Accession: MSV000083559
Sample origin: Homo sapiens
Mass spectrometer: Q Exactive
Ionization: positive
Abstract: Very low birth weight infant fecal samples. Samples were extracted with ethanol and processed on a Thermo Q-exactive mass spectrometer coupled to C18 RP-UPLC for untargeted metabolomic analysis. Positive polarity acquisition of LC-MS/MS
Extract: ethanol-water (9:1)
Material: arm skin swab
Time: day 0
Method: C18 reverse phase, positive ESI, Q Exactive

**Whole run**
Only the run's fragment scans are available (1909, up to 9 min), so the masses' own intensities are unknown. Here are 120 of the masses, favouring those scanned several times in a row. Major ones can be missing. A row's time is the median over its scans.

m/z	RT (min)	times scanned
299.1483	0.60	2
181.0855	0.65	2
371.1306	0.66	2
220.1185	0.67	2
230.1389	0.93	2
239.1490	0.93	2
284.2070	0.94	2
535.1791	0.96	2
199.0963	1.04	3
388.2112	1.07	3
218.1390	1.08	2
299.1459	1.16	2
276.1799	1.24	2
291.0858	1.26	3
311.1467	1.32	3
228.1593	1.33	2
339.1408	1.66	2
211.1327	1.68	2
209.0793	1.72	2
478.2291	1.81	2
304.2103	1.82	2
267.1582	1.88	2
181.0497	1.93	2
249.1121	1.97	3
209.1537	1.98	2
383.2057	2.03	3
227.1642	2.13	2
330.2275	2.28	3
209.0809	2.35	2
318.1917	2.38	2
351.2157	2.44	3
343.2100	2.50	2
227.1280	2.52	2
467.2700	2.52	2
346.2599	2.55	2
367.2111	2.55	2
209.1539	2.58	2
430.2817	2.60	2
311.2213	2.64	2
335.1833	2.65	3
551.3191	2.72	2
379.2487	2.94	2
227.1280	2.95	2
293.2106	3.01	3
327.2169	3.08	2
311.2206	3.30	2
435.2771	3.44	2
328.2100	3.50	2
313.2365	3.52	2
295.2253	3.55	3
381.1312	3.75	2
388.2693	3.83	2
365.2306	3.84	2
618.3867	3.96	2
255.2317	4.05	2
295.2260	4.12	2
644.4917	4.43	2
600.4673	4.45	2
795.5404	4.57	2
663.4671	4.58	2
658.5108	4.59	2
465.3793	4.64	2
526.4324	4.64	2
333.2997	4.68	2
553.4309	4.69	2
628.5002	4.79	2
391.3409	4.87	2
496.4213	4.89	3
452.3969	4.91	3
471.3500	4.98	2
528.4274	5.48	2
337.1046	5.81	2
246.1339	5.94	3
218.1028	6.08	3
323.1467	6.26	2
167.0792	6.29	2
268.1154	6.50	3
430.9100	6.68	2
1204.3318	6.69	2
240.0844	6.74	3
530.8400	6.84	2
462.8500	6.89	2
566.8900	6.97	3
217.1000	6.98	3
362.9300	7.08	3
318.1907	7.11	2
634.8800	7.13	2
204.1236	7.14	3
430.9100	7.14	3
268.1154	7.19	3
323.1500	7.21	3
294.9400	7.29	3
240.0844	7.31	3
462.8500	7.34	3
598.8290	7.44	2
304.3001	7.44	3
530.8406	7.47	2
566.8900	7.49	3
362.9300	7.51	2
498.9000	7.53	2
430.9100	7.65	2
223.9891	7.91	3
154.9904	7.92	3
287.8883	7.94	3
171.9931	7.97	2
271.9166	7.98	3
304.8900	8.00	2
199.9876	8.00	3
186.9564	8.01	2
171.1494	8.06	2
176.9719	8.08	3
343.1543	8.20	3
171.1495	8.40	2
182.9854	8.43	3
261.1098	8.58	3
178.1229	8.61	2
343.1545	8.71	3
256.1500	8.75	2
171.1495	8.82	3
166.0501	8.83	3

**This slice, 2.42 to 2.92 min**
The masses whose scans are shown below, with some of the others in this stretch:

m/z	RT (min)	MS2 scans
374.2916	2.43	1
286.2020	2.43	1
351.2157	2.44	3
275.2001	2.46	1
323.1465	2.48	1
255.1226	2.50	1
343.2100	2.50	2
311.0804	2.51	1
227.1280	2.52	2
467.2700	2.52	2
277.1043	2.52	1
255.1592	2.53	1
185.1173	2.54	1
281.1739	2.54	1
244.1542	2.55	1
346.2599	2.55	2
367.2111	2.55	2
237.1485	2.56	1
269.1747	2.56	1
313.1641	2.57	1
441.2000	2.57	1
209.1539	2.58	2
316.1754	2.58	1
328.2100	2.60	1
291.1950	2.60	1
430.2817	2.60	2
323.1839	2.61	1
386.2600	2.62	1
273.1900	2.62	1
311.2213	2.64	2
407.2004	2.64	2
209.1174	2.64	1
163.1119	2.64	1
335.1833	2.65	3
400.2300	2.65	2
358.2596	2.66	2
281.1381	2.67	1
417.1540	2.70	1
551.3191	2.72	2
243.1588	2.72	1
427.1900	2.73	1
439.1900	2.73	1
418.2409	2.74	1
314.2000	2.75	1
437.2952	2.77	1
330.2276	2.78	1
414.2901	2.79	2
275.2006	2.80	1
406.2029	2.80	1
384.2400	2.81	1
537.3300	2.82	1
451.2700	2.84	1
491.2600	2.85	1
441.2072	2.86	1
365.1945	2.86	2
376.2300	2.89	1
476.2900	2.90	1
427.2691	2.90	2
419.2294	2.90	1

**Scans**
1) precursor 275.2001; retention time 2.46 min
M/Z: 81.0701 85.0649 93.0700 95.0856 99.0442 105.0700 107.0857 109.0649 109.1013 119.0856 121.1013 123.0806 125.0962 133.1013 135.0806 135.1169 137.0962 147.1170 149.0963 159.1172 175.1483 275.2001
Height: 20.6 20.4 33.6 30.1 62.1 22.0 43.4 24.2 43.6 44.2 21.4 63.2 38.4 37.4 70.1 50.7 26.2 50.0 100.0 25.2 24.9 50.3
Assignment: Ion formula C18H27O2+; adduct and structure open. Confidence 1.00.
Peak assignments:
  81.0701: C6H9+
  85.0649: C5H9O+
  93.0700: C7H9+
  95.0856: C7H11+
  99.0442: C5H7O2+
  105.0700: C8H9+
  107.0857: C8H11+
  109.0649: C7H9O+
  109.1013: C8H13+
  119.0856: C9H11+
  133.1013: C10H13+
  135.0806: C9H11O+
  135.1169: C10H15+
  137.0962: C9H13O+
  147.1170: C11H15+
  149.0963: C10H13O+
  159.1172: C12H15+
  175.1483: C13H19+
  275.2001: C18H27O2+ (precursor)

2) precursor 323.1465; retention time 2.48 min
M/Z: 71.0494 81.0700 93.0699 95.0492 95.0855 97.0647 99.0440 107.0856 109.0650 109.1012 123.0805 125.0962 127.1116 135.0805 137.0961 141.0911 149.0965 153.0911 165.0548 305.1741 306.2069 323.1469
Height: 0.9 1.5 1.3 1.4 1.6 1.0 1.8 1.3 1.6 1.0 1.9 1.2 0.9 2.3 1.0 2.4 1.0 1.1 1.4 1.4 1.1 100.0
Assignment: Ion formula C15H24NaO6+; adduct and structure open. Another ion of the same compound would help confirm this. Confidence 0.97.
Peak assignments:
  71.0494: C4H7O+
  81.0700: C6H9+
  93.0699: C7H9+
  95.0492: C6H7O+
  95.0855: C7H11+
  97.0647: C6H9O+
  99.0440: C5H7O2+
  107.0856: C8H11+
  109.0650: C7H9O+
  109.1012: C8H13+
  127.1116: C8H15O+
  135.0805: C9H11O+
  137.0961: C9H13O+
  141.0911: C8H13O2+
  149.0965: C10H13O+
  153.0911: C9H13O2+
  165.0548: C9H9O3+
  323.1469: C15H24NaO6+ (precursor)

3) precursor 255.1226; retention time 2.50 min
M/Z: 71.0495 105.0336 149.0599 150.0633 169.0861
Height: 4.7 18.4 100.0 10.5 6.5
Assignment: [M+H]+ of C13H18O5, probably 2-[2-(2-hydroxyethoxy)ethoxy]ethyl benzoate, O=C(OCCOCCOCCO)c1ccccc1. Confidence 0.78. Class: Benzene and substituted derivatives.
Peak assignments:
  71.0495: C4H7O+
  105.0336: C7H5O+ benzoyl
  149.0599: C9H9O2+
  169.0861: C9H13O3+ (C4H6O2 lost)
Chance of each structure for C13H18O5 [M+H]+:
  2-[2-(2-hydroxyethoxy)ethoxy]ethyl benzoate, O=C(OCCOCCOCCO)c1ccccc1, p=78%
  none of these, p=22%

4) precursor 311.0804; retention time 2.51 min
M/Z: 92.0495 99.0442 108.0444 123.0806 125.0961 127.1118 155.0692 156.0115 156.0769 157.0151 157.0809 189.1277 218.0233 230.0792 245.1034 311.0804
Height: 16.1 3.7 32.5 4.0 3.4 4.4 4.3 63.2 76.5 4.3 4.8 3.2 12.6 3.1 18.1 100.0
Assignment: [M+H]+, C12H14N4O4S, COc1cc(NS(=O)(=O)c2ccc(N)cc2)nc(OC)n1, Sulfadimethoxine [level 2] The isomer Sulfadoxine (COc1ncnc(NS(=O)(=O)c2ccc(N)cc2)c1OC) fits about as well. (Benzenoids / Benzene and substituted derivatives).
Peak assignments:
  92.0495: C6H6N+
  108.0444: C6H6NO+
  156.0115: C6H6NO2S+
  156.0769: C6H10N3O2+
  218.0233: C6H8N3O4S+ (C6H7N lost)
  245.1034: C12H13N4O2+ (H2O2S lost)
  311.0804: C12H15N4O4S+ (precursor)

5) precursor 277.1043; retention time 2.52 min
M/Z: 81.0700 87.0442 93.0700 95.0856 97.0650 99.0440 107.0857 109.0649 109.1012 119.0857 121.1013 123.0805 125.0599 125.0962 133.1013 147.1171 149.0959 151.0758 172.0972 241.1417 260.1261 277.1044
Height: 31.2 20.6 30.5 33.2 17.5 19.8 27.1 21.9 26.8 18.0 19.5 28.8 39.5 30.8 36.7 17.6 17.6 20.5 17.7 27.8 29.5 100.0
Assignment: Elutes with scan 3, and the two masses fit one molecule, C13H18O5, as [M+H]+ there and [M+Na]+ here. That would make the ion C13H18NaO5+.
Peak assignments:
  81.0700: C6H9+
  87.0442: C4H7O2+
  93.0700: C7H9+
  95.0856: C7H11+
  97.0650: C6H9O+
  99.0440: C5H7O2+
  107.0857: C8H11+
  109.0649: C7H9O+
  109.1012: C8H13+
  119.0857: C9H11+
  125.0599: C7H9O2+
  133.1013: C10H13+
  147.1171: C11H15+
  149.0959: C10H13O+
  151.0758: C9H11O2+
  277.1044: C13H18NaO5+ (precursor)

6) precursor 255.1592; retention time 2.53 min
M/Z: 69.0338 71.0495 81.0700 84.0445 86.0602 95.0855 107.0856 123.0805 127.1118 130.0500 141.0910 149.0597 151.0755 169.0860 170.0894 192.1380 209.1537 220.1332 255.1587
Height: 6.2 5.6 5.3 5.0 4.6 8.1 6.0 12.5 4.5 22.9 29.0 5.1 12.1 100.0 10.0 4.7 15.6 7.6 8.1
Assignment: C14H23O4+; most likely C14H22O4 as [M+H]+. No structure assigned. Confidence 0.94.
Peak assignments:
  69.0338: C4H5O+
  71.0495: C4H7O+
  81.0700: C6H9+
  95.0855: C7H11+
  107.0856: C8H11+
  127.1118: C8H15O+
  141.0910: C8H13O2+
  151.0755: C9H11O2+
  169.0860: C9H13O3+ (C5H10O lost)
  209.1537: C13H21O2+ (CH2O2 lost)
  255.1587: C14H23O4+ (precursor)

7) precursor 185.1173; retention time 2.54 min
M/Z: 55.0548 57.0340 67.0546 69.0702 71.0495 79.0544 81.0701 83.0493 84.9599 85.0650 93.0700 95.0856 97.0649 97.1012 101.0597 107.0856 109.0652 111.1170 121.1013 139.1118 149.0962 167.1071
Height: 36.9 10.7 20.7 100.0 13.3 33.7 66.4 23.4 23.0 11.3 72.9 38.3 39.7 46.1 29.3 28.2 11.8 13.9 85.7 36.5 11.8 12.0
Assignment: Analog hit: Allyl hexanoate | C=CCOC(=O)CCCCC | [M+H]+ | delta +27.9949 | +CO. So [M+H]+ of C10H16O3. The formula is firmer than the structure.
Peak assignments:
  55.0548: C4H7+
  57.0340: C3H5O+
  67.0546: C5H7+
  69.0702: C5H9+
  71.0495: C4H7O+
  79.0544: C6H7+
  81.0701: C6H9+
  83.0493: C5H7O+
  85.0650: C5H9O+
  93.0700: C7H9+ (C3H8O3 lost)
  95.0856: C7H11+ (C3H6O3 lost)
  97.0649: C6H9O+ (C4H8O2 lost)
  97.1012: C7H13+ (C3H4O3 lost)
  101.0597: C5H9O2+ (C5H8O lost)
  109.0652: C7H9O+ (C3H8O2 lost)
  111.1170: C8H15+ (C2H2O3 lost)
  139.1118: C9H15O+ (CH2O2 lost)
  149.0962: C10H13O+ (2 H2O lost)
  167.1071: C10H15O2+ (H2O lost)

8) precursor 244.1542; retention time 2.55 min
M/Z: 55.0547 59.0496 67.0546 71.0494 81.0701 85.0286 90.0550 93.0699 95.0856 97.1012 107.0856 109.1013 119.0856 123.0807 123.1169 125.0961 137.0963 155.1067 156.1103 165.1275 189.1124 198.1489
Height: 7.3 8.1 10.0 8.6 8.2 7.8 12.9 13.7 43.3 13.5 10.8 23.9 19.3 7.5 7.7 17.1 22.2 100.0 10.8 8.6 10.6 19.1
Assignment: Ion formula C12H22NO4+; adduct and structure open. Confidence 1.00.
Peak assignments:
  55.0547: C4H7+
  59.0496: C3H7O+
  67.0546: C5H7+
  71.0494: C4H7O+
  81.0701: C6H9+
  85.0286: C4H5O2+
  90.0550: C3H8NO2+
  93.0699: C7H9+
  95.0856: C7H11+
  97.1012: C7H13+
  107.0856: C8H11+
  109.1013: C8H13+
  119.0856: C9H11+
  123.1169: C9H15+
  137.0963: C9H13O+
  155.1067: C9H15O2+ (C3H7NO2 lost)
  165.1275: C11H17O+ (CH5NO3 lost)
  189.1124: C9H17O4+ (C3H5N lost)
  198.1489: C11H20NO2+ (CH2O2 lost)

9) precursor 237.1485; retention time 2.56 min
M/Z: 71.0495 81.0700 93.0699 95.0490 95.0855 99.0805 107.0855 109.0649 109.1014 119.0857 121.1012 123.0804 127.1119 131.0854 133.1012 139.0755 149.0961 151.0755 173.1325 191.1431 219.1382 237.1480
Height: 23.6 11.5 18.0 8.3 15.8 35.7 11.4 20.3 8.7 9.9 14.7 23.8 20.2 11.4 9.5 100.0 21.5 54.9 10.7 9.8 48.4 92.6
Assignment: Elutes with scan 6, and the two masses fit one molecule, C14H22O4, as [M+H]+ there and [M+H-H2O]+ here. That would make the ion C14H21O3+.
Peak assignments:
  71.0495: C4H7O+
  81.0700: C6H9+
  93.0699: C7H9+
  95.0490: C6H7O+
  95.0855: C7H11+
  99.0805: C6H11O+
  107.0855: C8H11+
  109.0649: C7H9O+
  109.1014: C8H13+
  119.0857: C9H11+
  127.1119: C8H15O+
  131.0854: C10H11+
  133.1012: C10H13+
  139.0755: C8H11O2+ (C6H10O lost)
  149.0961: C10H13O+ (C4H8O2 lost)
  151.0755: C9H11O2+ (C5H10O lost)
  173.1325: C13H17+ (CH2O2 + H2O lost)
  191.1431: C13H19O+ (CH2O2 lost)
  219.1382: C14H19O2+ (H2O lost)
  237.1480: C14H21O3+ (precursor)

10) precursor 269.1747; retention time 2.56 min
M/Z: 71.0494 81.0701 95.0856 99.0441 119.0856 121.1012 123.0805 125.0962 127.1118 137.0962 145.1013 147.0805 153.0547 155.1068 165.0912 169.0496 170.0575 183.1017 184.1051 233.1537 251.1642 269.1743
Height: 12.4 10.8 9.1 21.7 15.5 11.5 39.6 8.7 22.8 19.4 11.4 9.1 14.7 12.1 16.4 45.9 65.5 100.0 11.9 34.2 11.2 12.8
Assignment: Ion formula C15H25O4+; adduct and structure open. Confidence 1.00.
Peak assignments:
  71.0494: C4H7O+
  81.0701: C6H9+
  95.0856: C7H11+
  99.0441: C5H7O2+
  119.0856: C9H11+
  127.1118: C8H15O+
  137.0962: C9H13O+
  145.1013: C11H13+
  147.0805: C10H11O+
  153.0547: C8H9O3+
  155.1068: C9H15O2+
  165.0912: C10H13O2+
  169.0496: C8H9O4+
  170.0575: C8H10O4+•
  183.1017: C10H15O3+ (C5H10O lost)
  233.1537: C15H21O2+ (2 H2O lost)
  251.1642: C15H23O3+ (H2O lost)
  269.1743: C15H25O4+ (precursor)

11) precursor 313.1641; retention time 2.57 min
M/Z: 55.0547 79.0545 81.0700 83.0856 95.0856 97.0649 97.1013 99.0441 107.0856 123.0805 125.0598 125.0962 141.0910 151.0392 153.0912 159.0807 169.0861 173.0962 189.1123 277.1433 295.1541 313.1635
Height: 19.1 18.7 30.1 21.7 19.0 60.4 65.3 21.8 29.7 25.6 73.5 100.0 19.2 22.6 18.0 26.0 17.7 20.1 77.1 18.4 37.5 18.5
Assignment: Tentative composition C16H25O6+. Confidence 0.56.
Peak assignments:
  55.0547: C4H7+
  79.0545: C6H7+
  81.0700: C6H9+
  83.0856: C6H11+
  95.0856: C7H11+
  97.0649: C6H9O+
  97.1013: C7H13+
  99.0441: C5H7O2+
  107.0856: C8H11+
  125.0598: C7H9O2+
  141.0910: C8H13O2+
  151.0392: C8H7O3+
  153.0912: C9H13O2+
  159.0807: C11H11O+
  169.0861: C9H13O3+
  189.1123: C9H17O4+
  277.1433: C16H21O4+ (2 H2O lost)
  295.1541: C16H23O5+ (H2O lost)
  313.1635: C16H25O6+ (precursor)

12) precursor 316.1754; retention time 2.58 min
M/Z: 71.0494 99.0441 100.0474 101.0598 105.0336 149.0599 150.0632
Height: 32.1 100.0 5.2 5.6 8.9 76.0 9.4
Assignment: C15H26NO6+; most likely C15H22O6 as [M+NH4]+. No structure assigned. Confidence 0.98.
Peak assignments:
  71.0494: C4H7O+
  99.0441: C5H7O2+
  101.0598: C5H9O2+
  105.0336: C7H5O+
  149.0599: C9H9O2+
Chance of each structure for C15H22O6 [M+NH4]+:
  2-[2-[2-(2-hydroxyethoxy)ethoxy]ethoxy]ethyl benzoate, O=C(OCCOCCOCCOCCO)c1ccccc1, p=35%
  none of these, p=65%

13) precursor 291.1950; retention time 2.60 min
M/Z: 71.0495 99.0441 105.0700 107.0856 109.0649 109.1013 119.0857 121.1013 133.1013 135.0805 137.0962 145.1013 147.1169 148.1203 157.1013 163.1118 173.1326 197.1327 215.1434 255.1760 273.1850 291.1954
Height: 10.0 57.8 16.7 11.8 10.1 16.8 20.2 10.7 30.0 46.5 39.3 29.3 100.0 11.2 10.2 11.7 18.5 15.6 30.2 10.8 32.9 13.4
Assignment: Ion formula C18H27O3+; adduct and structure open. Confidence 1.00.
Peak assignments:
  71.0495: C4H7O+
  99.0441: C5H7O2+
  105.0700: C8H9+
  107.0856: C8H11+
  109.0649: C7H9O+
  109.1013: C8H13+
  119.0857: C9H11+
  133.1013: C10H13+
  135.0805: C9H11O+
  137.0962: C9H13O+
  145.1013: C11H13+
  147.1169: C11H15+
  157.1013: C12H13+
  163.1118: C11H15O+
  173.1326: C13H17+
  197.1327: C15H17+
  215.1434: C15H19O+ (C3H8O2 lost)
  255.1760: C18H23O+ (2 H2O lost)
  273.1850: C18H25O2+ (H2O lost)
  291.1954: C18H27O3+ (precursor)

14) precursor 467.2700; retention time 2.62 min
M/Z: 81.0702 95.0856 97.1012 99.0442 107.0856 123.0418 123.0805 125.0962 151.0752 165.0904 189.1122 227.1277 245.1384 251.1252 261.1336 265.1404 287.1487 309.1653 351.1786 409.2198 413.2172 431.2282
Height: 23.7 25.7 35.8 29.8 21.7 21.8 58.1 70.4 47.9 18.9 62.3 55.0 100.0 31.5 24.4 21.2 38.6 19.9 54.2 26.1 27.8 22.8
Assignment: Low-mass fragments fit 107.0856 C8H11+, 97.1012 C7H13+, 95.0856 C7H11+, 81.0702 C6H9+. Candidate ion formulas, none certain: C19H39N4O9+, score 0.25. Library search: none.

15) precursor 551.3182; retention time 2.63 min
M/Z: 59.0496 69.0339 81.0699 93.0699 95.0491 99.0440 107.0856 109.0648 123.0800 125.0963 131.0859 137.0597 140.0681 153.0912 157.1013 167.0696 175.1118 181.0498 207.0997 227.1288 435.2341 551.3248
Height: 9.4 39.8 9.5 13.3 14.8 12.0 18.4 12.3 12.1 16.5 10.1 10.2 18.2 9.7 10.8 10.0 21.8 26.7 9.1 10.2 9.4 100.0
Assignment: Low-mass fragments fit 157.1013 C12H13+, 131.0859 C10H11+, 107.0856 C8H11+, 93.0699 C7H9+, 81.0699 C6H9+, 59.0496 C3H7O+. Candidate ion formulas, none certain: C28H48NaO9+, score 0.12. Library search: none.

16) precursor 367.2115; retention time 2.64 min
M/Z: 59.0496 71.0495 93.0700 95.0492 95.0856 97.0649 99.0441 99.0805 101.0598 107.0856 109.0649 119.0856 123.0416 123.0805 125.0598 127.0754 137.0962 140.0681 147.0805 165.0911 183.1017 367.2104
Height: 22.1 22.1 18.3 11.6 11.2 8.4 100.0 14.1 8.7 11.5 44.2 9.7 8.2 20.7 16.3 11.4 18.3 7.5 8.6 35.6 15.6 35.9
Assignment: C20H31O6+; most likely C20H30O6 as [M+H]+. No structure assigned. This scan alone may not settle the call. Confidence 0.79.
Peak assignments:
  59.0496: C3H7O+
  71.0495: C4H7O+
  93.0700: C7H9+
  95.0492: C6H7O+
  95.0856: C7H11+
  97.0649: C6H9O+
  99.0441: C5H7O2+
  99.0805: C6H11O+
  101.0598: C5H9O2+
  107.0856: C8H11+
  109.0649: C7H9O+
  119.0856: C9H11+
  125.0598: C7H9O2+
  127.0754: C7H11O2+
  137.0962: C9H13O+
  147.0805: C10H11O+
  165.0911: C10H13O2+
  183.1017: C10H15O3+
  367.2104: C20H31O6+ (precursor)

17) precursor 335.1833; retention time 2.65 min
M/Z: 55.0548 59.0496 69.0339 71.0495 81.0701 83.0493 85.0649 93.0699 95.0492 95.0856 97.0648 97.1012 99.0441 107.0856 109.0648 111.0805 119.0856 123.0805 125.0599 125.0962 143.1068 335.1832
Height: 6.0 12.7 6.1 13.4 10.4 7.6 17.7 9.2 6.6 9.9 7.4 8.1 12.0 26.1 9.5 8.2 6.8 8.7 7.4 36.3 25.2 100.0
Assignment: C17H28NaO5+; most likely C17H28O5 as [M+Na]+. No structure assigned. This scan alone may not settle the call. Confidence 0.74.
Peak assignments:
  55.0548: C4H7+
  59.0496: C3H7O+
  69.0339: C4H5O+
  71.0495: C4H7O+
  81.0701: C6H9+
  83.0493: C5H7O+
  85.0649: C5H9O+
  93.0699: C7H9+
  95.0492: C6H7O+
  95.0856: C7H11+
  97.0648: C6H9O+
  97.1012: C7H13+
  99.0441: C5H7O2+
  107.0856: C8H11+
  109.0648: C7H9O+
  111.0805: C7H11O+
  119.0856: C9H11+
  125.0599: C7H9O2+
  143.1068: C8H15O2+
  335.1832: C17H28NaO5+ (precursor)

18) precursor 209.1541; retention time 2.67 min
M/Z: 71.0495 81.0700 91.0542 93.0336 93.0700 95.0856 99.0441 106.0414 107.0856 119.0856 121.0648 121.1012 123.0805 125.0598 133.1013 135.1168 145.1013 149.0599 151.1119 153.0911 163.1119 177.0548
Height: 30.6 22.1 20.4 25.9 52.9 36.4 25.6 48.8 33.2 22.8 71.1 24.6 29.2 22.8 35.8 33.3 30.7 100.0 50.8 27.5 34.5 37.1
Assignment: C13H21O2+; most likely C13H20O2 as [M+H]+. No structure assigned. Confidence 0.90.
Peak assignments:
  71.0495: C4H7O+
  81.0700: C6H9+
  91.0542: C7H7+
  93.0336: C6H5O+
  93.0700: C7H9+
  95.0856: C7H11+
  99.0441: C5H7O2+
  106.0414: C7H6O+•
  107.0856: C8H11+
  119.0856: C9H11+ (C4H10O2 lost)
  121.0648: C8H9O+ (C5H12O lost)
  125.0598: C7H9O2+ (C6H12 lost)
  133.1013: C10H13+ (C3H8O2 lost)
  135.1168: C10H15+ (C3H6O2 lost)
  145.1013: C11H13+
  151.1119: C10H15O+ (C3H6O lost)
  153.0911: C9H13O2+ (C4H8 lost)
  163.1119: C11H15O+ (C2H6O lost)

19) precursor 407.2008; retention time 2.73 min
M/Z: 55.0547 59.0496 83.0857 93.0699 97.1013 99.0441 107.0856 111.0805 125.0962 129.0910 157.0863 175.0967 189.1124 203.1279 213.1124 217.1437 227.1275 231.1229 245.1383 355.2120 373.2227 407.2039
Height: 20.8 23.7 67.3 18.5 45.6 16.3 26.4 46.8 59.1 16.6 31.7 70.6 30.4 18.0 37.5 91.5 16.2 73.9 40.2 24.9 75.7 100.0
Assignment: Tentative composition C20H32NaO7+. Another ion of the same compound would help confirm this. Confidence 0.67.
Peak assignments:
  55.0547: C4H7+
  59.0496: C3H7O+
  83.0857: C6H11+
  93.0699: C7H9+
  97.1013: C7H13+
  99.0441: C5H7O2+
  107.0856: C8H11+
  111.0805: C7H11O+
  129.0910: C7H13O2+
  157.0863: C8H13O3+
  175.0967: C8H15O4+
  189.1124: C9H17O4+
  203.1279: C10H19O4+
  213.1124: C11H17O4+
  217.1437: C11H21O4+
  227.1275: C12H19O4+
  231.1229: C11H19O5+
  245.1383: C12H21O5+
  355.2120: C19H31O6+ (CHNaO lost)
  407.2039: C20H32NaO7+ (precursor)

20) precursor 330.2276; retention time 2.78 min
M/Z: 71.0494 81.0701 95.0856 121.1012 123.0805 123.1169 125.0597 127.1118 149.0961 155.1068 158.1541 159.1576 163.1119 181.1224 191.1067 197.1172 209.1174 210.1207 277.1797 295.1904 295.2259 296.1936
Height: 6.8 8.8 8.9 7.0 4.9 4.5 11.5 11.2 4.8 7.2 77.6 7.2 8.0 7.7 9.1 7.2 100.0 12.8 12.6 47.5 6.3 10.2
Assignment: Ion formula C17H32NO5+; adduct and structure open. Confidence 0.97.
Peak assignments:
  71.0494: C4H7O+
  81.0701: C6H9+
  95.0856: C7H11+
  123.1169: C9H15+
  125.0597: C7H9O2+
  127.1118: C8H15O+
  149.0961: C10H13O+
  155.1068: C9H15O2+
  158.1541: C9H20NO+
  163.1119: C11H15O+
  181.1224: C11H17O2+
  197.1172: C11H17O3+
  277.1797: C17H25O3+ (2 H2O + NH3 lost)
  295.1904: C17H27O4+ (H2O + NH3 lost)

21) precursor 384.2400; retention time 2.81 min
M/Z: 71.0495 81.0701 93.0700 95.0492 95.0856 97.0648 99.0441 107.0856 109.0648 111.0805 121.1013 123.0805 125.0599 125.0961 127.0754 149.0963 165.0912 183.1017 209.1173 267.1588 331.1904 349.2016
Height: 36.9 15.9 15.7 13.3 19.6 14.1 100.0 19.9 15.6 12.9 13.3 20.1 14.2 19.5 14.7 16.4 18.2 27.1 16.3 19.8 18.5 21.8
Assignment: C20H34NO6+; most likely C20H30O6 as [M+NH4]+. No structure assigned. Confidence 0.84.
Peak assignments:
  71.0495: C4H7O+
  81.0701: C6H9+
  93.0700: C7H9+
  95.0492: C6H7O+
  95.0856: C7H11+
  97.0648: C6H9O+
  99.0441: C5H7O2+
  107.0856: C8H11+
  109.0648: C7H9O+
  111.0805: C7H11O+
  125.0599: C7H9O2+
  127.0754: C7H11O2+
  149.0963: C10H13O+
  165.0912: C10H13O2+
  183.1017: C10H15O3+
  209.1173: C12H17O3+
  267.1588: C15H23O4+
  331.1904: C20H27O4+ (2 H2O + NH3 lost)
  349.2016: C20H29O5+ (H2O + NH3 lost)

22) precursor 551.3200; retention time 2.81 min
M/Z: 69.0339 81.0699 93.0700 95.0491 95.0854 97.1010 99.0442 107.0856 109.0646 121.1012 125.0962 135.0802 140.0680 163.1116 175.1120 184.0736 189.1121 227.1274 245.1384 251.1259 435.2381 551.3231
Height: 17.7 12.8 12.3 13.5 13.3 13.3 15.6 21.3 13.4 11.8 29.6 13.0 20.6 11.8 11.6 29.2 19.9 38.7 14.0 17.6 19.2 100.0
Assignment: Low-mass fragments fit 107.0856 C8H11+, 97.1010 C7H13+, 95.0854 C7H11+, 93.0700 C7H9+, 81.0699 C6H9+. Candidate ion formulas, none certain: C28H48NaO9+, score 0.08. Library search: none.

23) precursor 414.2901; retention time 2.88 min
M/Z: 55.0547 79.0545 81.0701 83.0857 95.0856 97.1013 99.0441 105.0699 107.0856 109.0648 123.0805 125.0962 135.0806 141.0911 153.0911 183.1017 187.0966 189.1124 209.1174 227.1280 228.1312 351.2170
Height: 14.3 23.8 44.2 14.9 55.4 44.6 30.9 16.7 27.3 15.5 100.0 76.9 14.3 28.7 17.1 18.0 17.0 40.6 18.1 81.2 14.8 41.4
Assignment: Low-mass fragments fit 107.0856 C8H11+, 105.0699 C8H9+, 97.1013 C7H13+, 95.0856 C7H11+, 83.0857 C6H11+, 81.0701 C6H9+, 79.0545 C6H7+, 55.0547 C4H7+. No formula scored well. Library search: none.

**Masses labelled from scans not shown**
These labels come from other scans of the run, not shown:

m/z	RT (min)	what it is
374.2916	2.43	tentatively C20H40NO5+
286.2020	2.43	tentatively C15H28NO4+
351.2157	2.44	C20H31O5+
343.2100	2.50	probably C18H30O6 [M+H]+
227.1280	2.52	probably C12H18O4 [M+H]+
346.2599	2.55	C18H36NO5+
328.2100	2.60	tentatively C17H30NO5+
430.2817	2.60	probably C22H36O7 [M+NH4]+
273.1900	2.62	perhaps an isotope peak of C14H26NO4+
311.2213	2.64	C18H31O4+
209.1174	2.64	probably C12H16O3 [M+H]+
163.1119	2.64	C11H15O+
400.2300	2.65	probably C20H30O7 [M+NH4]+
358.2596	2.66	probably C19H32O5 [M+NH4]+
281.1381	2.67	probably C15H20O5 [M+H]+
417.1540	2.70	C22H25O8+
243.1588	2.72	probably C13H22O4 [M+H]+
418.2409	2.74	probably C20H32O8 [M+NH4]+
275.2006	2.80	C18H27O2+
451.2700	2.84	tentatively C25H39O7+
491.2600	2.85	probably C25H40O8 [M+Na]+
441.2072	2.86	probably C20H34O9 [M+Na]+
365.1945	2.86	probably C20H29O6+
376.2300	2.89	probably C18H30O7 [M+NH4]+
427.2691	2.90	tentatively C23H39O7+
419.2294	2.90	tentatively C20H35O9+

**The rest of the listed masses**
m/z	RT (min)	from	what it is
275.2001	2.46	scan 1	C18H27O2+
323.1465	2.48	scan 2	probably C15H24NaO6+
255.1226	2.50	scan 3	likely 2-[2-(2-hydroxyethoxy)ethoxy]ethyl benzoate, C13H18O5 [M+H]+, usually a lab contaminant
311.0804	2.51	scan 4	putatively Sulfadimethoxine or an isomer, C12H14N4O4S [M+H]+, often an added standard
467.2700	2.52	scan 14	unassigned
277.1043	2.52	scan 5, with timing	probably [M+Na]+ of the molecule that gives 255.1226 (likely 2-[2-(2-hydroxyethoxy)ethoxy]ethyl benzoate), usually a lab contaminant
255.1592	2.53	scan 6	probably C14H22O4 [M+H]+
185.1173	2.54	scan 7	probably C10H16O3 [M+H]+
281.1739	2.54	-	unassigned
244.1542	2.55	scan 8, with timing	probably [M+NH4]+ of the molecule that gives 227.1280 (C12H18O4)
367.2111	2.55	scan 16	probably C20H30O6 [M+H]+
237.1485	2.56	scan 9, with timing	probably [M+H-H2O]+ of the molecule that gives 255.1592 (C14H22O4)
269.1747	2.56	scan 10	C15H25O4+
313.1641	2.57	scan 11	tentatively C16H25O6+
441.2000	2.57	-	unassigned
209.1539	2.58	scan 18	probably C13H20O2 [M+H]+
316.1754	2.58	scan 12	probably C15H22O6 [M+NH4]+
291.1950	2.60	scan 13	C18H27O3+
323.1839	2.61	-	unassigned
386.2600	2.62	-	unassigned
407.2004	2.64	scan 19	tentatively C20H32NaO7+
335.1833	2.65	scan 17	probably C17H28O5 [M+Na]+
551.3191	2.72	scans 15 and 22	unassigned
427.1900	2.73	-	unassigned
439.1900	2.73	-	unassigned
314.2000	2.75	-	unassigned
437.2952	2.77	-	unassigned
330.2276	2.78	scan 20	C17H32NO5+
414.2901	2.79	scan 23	unassigned
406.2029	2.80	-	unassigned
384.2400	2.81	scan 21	probably C20H30O6 [M+NH4]+
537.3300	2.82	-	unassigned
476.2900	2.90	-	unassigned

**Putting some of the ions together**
- At 2.50 min, 2 masses probably come from one molecule, likely 2-[2-(2-hydroxyethoxy)ethoxy]ethyl benzoate (C13H18O5), usually a lab contaminant: 255.1226 [M+H]+ and 277.1043 [M+Na]+.
- At 2.52 min, 2 masses probably come from one molecule, C12H18O4: 227.1280 [M+H]+ and 244.1542 [M+NH4]+.
- At 2.53 min, 2 masses probably come from one molecule, C14H22O4: 255.1592 [M+H]+ and 237.1485 [M+H-H2O]+.